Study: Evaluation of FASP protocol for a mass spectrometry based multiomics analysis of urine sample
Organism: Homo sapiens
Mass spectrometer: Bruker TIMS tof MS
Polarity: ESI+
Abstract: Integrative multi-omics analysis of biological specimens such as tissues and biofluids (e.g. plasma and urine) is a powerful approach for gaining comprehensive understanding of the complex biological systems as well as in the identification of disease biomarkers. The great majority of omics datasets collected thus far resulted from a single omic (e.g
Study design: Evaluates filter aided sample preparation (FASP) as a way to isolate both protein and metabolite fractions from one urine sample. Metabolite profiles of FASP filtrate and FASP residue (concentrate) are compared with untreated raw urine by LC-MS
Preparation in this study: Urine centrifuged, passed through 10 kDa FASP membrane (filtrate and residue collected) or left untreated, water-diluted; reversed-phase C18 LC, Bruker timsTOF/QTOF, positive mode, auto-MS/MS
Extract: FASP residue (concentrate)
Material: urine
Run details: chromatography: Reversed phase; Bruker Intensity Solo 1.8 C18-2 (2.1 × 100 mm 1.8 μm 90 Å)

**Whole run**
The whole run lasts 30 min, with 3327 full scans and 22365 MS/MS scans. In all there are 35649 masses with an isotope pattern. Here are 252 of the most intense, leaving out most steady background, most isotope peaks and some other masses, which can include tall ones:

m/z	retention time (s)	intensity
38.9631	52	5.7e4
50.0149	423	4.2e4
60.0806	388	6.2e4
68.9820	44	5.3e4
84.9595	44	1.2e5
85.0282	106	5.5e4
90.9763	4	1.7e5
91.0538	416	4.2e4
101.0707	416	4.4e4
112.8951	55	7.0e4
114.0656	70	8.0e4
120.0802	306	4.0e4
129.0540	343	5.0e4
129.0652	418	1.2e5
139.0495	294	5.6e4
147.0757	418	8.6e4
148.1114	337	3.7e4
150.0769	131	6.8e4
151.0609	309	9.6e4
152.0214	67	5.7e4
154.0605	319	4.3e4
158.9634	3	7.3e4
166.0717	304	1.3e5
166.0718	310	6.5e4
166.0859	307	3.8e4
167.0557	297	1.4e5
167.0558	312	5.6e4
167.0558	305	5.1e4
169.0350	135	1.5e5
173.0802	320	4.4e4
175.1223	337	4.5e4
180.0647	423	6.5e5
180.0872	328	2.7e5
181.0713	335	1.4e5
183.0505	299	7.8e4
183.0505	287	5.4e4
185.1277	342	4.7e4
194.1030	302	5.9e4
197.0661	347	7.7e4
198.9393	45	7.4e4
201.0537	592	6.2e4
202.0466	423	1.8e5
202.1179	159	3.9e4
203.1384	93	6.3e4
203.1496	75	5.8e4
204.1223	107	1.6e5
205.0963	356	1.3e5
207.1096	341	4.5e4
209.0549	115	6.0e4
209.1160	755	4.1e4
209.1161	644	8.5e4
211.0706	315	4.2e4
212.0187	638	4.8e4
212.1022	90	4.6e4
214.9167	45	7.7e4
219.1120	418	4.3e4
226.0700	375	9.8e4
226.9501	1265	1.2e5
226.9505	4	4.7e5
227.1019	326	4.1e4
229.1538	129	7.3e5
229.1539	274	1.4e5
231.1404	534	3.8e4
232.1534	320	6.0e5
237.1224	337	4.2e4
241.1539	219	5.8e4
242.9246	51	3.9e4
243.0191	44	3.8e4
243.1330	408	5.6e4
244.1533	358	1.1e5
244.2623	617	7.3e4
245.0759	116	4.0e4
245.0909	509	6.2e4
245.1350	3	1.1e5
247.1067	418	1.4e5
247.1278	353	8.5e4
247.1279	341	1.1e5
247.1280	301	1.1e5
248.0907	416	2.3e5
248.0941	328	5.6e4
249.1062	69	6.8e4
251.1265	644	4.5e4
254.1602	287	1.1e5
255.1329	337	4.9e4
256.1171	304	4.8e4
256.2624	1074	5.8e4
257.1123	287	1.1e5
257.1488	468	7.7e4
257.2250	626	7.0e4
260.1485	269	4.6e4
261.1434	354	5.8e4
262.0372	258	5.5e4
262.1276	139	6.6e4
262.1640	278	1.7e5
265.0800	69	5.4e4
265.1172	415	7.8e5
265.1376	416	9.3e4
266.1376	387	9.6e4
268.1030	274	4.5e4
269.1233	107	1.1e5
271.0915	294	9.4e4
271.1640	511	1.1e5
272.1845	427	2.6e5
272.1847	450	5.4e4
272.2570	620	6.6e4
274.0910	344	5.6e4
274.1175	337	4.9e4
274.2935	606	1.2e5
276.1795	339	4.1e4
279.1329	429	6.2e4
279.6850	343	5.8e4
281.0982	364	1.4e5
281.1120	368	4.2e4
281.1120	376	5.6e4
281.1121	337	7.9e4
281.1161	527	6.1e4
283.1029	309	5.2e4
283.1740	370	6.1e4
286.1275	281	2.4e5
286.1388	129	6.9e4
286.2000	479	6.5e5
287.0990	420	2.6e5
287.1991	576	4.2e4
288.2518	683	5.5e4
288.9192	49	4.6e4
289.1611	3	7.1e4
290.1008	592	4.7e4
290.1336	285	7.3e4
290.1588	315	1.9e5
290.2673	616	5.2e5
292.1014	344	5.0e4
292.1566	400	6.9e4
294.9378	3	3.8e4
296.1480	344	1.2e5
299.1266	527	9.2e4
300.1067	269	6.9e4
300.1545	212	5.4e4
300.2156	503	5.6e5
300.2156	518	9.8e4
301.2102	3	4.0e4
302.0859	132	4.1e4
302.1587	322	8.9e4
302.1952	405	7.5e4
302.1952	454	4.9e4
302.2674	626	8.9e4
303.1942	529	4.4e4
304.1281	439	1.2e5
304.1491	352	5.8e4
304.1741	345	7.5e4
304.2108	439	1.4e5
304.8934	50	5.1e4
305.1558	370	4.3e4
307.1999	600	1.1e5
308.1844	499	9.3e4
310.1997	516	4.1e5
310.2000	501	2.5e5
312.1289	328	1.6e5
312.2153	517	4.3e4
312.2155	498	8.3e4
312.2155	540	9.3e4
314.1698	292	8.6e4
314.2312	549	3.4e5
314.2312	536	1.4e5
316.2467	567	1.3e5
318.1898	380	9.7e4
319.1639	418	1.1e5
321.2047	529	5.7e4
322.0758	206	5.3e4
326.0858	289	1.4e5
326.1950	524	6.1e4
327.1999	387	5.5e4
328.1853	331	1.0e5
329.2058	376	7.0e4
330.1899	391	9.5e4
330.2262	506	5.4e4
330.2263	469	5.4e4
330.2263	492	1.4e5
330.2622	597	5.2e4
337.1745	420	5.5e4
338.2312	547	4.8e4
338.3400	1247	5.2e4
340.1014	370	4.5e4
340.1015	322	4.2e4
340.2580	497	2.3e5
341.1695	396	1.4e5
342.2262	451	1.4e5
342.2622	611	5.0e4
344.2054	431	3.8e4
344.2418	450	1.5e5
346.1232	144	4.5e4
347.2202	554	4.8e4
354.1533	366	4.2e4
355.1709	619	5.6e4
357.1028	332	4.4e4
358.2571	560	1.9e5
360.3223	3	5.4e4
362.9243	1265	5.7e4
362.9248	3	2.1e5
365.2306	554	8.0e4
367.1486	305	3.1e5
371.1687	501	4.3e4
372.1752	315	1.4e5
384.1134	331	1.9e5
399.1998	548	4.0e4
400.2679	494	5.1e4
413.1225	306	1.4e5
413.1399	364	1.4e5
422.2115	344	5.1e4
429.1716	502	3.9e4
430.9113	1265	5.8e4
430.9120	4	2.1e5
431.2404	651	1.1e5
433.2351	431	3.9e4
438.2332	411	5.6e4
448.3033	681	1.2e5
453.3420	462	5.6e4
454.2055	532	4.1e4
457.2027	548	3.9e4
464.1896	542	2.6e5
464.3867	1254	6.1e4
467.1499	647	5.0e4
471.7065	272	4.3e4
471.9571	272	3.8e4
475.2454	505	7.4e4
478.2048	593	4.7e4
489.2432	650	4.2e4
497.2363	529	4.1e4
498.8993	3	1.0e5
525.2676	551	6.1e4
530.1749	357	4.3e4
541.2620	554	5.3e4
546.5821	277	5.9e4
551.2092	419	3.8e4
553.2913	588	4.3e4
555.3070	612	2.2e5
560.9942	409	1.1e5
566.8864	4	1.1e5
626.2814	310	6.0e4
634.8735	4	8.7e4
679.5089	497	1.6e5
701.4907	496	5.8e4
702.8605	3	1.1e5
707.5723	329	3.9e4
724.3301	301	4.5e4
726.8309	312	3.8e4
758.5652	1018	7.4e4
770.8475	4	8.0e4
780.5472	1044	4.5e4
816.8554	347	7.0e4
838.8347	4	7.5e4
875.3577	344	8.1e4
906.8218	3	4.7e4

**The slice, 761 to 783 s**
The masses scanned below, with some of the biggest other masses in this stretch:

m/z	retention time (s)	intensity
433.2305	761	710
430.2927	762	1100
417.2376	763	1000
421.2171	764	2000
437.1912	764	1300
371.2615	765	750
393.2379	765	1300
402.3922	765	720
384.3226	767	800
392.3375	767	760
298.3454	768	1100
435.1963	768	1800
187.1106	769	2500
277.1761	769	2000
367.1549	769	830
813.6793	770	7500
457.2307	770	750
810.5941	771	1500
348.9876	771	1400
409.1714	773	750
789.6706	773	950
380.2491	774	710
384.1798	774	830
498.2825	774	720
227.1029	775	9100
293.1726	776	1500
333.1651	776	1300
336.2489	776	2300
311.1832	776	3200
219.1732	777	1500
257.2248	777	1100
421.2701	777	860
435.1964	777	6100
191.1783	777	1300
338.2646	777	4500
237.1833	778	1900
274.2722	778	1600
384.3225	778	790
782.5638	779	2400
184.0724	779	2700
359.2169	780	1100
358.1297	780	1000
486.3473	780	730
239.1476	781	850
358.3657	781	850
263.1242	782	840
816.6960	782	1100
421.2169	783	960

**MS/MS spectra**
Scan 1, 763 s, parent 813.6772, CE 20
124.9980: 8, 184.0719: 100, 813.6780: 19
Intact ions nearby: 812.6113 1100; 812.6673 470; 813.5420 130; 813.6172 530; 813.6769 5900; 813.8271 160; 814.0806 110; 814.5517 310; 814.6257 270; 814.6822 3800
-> SM 42:2;O2, C47H93N2O6P, [M+H]+; sphingomyelin by its class-specific fragments. Sum composition; the individual chains are not resolved.
Peaks:
124.9980: C4HN2O3+
184.0719: C5H15NO4P+
813.6780: C47H94N2O6P+ precursor

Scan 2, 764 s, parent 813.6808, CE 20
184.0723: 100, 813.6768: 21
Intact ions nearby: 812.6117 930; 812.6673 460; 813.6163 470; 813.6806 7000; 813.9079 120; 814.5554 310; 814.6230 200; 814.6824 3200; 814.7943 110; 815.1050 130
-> sphingomyelin; SM 42:2;O2; C47H93N2O6P; [M+H]+.
Peaks:
184.0723: C5H15NO4P+
813.6768: C47H94N2O6P+ precursor

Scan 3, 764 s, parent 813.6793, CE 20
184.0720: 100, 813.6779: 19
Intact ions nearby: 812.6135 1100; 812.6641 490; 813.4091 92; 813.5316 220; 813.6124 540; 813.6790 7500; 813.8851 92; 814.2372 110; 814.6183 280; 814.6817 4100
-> Fragments are those of a sphingomyelin. Mass fits SM 42:2;O2, C47H93N2O6P, as [M+H]+.
Peaks:
184.0720: C5H15NO4P+
813.6779: C47H94N2O6P+ precursor

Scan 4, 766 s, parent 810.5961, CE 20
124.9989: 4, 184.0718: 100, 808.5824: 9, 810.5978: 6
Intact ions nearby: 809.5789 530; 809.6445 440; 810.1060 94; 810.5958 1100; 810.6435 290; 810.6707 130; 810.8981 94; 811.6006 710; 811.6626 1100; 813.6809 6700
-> Ion C46H85NO8P+, likely [M+H]+ of C46H84NO8P; structure open. Estimated probability 0.90. Class: Glycerophospholipids.
Peaks:
124.9989: C2H6O4P+
184.0718: C5H15NO4P+
810.5978: C46H85NO8P+ precursor

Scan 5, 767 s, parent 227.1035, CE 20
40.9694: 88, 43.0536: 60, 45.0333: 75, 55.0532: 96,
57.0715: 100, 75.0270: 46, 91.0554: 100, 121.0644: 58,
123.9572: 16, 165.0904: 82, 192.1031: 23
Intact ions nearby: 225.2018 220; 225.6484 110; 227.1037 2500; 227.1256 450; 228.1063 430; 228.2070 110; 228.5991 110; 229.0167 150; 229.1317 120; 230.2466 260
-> Small ions: 121.0644 C8H9O+, 45.0333 C2H5O+, 43.0536 C3H7+.

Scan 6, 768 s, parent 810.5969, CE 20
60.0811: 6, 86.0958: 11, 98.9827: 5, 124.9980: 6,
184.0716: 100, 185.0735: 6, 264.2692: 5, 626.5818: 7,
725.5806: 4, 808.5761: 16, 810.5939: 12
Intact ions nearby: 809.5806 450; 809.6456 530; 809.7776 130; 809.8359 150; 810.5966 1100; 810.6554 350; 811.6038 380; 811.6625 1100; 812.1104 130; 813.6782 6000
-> Probably PC 38:4, C46H84NO8P, as [M+H]+. Estimated probability 0.74. The spectrum may be mixed.
Peaks:
60.0811: C3H10N+
86.0958: C5H12N+
725.5806: C43H82O6P+
810.5939: C46H85NO8P+ precursor

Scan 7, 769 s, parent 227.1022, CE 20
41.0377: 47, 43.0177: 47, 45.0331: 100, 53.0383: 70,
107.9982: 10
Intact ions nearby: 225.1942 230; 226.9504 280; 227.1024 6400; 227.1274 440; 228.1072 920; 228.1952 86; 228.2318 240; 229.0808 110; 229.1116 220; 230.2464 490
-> Small ions: 53.0383 C4H5+, 45.0331 C2H5O+, 43.0177 C2H3O+.

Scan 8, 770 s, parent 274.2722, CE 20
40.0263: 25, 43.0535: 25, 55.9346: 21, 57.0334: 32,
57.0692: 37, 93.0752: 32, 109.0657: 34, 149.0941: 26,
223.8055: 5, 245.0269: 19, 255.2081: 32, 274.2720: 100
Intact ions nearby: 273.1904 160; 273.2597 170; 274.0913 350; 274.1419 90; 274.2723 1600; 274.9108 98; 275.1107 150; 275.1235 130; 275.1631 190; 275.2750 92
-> Best ion formula, uncertain: C16H36NO2+.

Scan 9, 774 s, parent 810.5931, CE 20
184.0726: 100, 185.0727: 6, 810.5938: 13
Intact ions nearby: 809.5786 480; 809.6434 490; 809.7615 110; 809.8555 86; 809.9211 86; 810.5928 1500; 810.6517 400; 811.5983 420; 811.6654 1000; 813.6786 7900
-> Ion C46H85NO8P+, likely [M+H]+ of C46H84NO8P; structure open. Estimated probability 0.89. Class: Glycerophospholipids. A better scan would help confirm this.
Peaks:
184.0726: C5H15NO4P+
810.5938: C46H85NO8P+ precursor

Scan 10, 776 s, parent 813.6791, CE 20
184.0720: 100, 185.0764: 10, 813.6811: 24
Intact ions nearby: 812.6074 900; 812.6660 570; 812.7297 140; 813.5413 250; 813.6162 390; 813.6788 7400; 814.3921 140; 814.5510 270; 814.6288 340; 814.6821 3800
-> Lipid SM 42:2;O2 (C47H93N2O6P, [M+H]+); chains and positions are not fixed. Estimated probability 0.94.
Peaks:
184.0720: C5H15NO4P+
813.6811: C47H94N2O6P+ precursor

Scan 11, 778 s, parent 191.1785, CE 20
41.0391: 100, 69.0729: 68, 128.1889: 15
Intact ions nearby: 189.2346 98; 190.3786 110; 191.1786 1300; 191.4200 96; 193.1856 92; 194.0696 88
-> Best ion formula, uncertain: C14H23+. Possibly formed in the source. Estimated probability 0.83.
Peaks:
41.0391: C3H5+

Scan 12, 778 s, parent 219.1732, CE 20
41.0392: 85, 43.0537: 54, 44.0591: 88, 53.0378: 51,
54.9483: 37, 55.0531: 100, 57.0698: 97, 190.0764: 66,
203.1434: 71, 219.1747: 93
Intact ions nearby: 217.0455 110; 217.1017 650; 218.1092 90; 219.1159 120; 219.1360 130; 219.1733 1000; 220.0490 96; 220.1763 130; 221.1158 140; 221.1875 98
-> Composition C15H23O+; not identified further. A better scan would help confirm this. Estimated probability 0.96.
Peaks:
41.0392: C3H5+
43.0537: C3H7+
53.0378: C4H5+
55.0531: C4H7+
57.0698: C4H9+
219.1747: C15H23O+ precursor

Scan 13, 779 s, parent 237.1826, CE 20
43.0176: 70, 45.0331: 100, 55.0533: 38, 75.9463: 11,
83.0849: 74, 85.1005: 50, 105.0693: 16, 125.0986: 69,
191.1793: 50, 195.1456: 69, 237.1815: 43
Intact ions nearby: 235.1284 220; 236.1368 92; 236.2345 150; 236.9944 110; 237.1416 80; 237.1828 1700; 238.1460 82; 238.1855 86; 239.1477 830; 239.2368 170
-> Small ions: 105.0693 C8H9+, 85.1005 C6H13+, 83.0849 C6H11+, 45.0331 C2H5O+, 43.0176 C2H3O+.

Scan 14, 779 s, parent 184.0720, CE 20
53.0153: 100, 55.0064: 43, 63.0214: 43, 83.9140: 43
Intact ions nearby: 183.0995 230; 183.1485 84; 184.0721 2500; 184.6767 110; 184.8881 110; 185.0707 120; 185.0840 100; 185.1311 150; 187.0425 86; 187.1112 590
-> Composition C5H15NO4P+; not identified further. Possibly formed in the source.

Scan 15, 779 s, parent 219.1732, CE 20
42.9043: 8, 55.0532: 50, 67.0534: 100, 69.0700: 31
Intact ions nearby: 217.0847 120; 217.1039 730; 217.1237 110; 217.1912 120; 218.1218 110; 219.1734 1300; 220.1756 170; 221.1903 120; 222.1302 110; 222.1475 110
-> Composition C15H23O+; not identified further. Estimated probability 0.98.
Peaks:
55.0532: C4H7+
67.0534: C5H7+
69.0700: C5H9+

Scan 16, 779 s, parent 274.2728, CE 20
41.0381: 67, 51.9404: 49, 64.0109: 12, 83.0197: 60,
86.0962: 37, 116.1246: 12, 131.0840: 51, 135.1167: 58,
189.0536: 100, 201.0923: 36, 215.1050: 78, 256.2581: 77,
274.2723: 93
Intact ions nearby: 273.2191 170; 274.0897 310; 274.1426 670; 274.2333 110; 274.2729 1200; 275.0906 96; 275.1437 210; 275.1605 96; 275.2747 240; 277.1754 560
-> Small ions: 86.0962 C5H12N+, 41.0381 C3H5+. Commonly read as 86.0962 (leucine or isoleucine immonium), though other structures fit. The spectrum may be mixed.

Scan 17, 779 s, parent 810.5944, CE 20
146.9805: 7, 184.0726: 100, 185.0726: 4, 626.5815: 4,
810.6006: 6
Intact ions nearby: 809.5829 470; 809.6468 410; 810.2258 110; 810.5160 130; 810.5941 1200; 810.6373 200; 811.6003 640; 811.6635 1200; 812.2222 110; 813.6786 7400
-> Ion C46H85NO8P+, likely [M+H]+ of C46H84NO8P; structure open. Estimated probability 0.92. Class: Glycerophospholipids. The spectrum may be mixed.
Peaks:
184.0726: C5H15NO4P+
810.6006: C46H85NO8P+ precursor

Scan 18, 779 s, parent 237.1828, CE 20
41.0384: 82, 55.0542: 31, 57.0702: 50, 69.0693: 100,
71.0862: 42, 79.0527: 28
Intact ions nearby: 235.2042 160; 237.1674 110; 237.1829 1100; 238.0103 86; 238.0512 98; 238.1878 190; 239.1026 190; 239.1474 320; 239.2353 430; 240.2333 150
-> Ion C15H25O2+, likely [M+H]+ of C15H24O2; structure open. A better scan would help confirm this. Estimated probability 0.81.
Candidates for C15H24O2 [M+H]+, with the chance of each:
Geranyl tiglate, CC=C(C)C(=O)OCC=C(C)CCC=C(C)C: 42%
something else: 58%
Peaks:
41.0384: C3H5+
55.0542: C4H7+
57.0702: C4H9+
69.0693: C5H9+
71.0862: C5H11+

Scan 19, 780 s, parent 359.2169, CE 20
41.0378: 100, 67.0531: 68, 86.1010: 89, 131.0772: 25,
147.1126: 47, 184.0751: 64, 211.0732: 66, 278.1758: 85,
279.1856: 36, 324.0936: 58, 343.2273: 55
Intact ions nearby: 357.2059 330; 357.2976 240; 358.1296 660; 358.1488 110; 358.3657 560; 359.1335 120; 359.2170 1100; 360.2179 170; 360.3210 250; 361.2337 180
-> Small ions: 147.1126 C6H15N2O2+, 41.0378 C3H5+.

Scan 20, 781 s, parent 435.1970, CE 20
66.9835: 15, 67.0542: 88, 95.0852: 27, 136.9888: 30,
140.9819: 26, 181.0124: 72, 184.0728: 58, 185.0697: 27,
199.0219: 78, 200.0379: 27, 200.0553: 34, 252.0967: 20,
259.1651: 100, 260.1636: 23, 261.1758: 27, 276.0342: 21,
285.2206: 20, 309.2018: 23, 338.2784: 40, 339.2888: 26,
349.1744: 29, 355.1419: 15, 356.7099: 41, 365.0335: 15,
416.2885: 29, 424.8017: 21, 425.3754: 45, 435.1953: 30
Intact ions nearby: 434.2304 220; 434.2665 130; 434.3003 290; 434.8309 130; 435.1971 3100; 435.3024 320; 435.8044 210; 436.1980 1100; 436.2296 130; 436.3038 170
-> Mass differences fit C6H8O6 to 259.1651. Small ions: 95.0852 C7H11+, 67.0542 C5H7+.

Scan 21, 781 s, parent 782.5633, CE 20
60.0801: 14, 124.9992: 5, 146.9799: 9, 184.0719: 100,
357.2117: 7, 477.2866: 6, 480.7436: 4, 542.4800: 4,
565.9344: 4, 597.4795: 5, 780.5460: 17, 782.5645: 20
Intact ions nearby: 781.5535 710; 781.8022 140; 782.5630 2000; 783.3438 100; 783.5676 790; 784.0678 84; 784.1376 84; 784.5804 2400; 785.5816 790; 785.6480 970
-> Best ion formula, uncertain: C44H81NO8P+. Estimated probability 0.70. Class: Glycerophospholipids.
Peaks:
60.0801: C3H10N+
124.9992: C2H6O4P+
184.0719: C5H15NO4P+
782.5645: C44H81NO8P+ precursor

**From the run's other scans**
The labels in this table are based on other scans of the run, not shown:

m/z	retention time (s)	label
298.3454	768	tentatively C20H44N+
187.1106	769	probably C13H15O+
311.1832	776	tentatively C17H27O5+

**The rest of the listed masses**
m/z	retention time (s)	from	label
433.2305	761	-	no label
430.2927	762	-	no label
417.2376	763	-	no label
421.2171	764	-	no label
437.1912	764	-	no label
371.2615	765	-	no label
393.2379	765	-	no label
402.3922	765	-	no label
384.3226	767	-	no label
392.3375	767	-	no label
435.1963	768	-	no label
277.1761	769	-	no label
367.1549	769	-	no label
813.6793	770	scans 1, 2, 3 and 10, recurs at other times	SM 42:2;O2, C47H93N2O6P [M+H]+ (perhaps background, or a peak's tail)
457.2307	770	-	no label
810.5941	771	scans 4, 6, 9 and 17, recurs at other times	likely PC 38:4, C46H84NO8P [M+H]+ (the spectrum may be mixed) (perhaps background, or a peak's tail)
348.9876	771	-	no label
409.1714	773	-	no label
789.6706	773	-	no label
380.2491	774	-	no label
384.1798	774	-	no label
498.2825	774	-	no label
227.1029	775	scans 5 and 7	no label
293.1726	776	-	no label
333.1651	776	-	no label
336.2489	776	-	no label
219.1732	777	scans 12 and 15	probably C15H23O+
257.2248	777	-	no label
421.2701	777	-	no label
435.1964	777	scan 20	no label
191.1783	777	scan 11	tentatively C14H23+
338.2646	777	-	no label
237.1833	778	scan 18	probably C15H24O2 [M+H]+
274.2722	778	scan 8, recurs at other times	tentatively C16H36NO2+ (perhaps background, or a peak's tail)
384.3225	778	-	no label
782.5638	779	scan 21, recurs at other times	tentatively C44H81NO8P+ (perhaps background, or a peak's tail)
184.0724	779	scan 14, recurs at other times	probably C5H15NO4P+ (perhaps background, or a peak's tail)
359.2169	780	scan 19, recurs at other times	no label (perhaps background, or a peak's tail)
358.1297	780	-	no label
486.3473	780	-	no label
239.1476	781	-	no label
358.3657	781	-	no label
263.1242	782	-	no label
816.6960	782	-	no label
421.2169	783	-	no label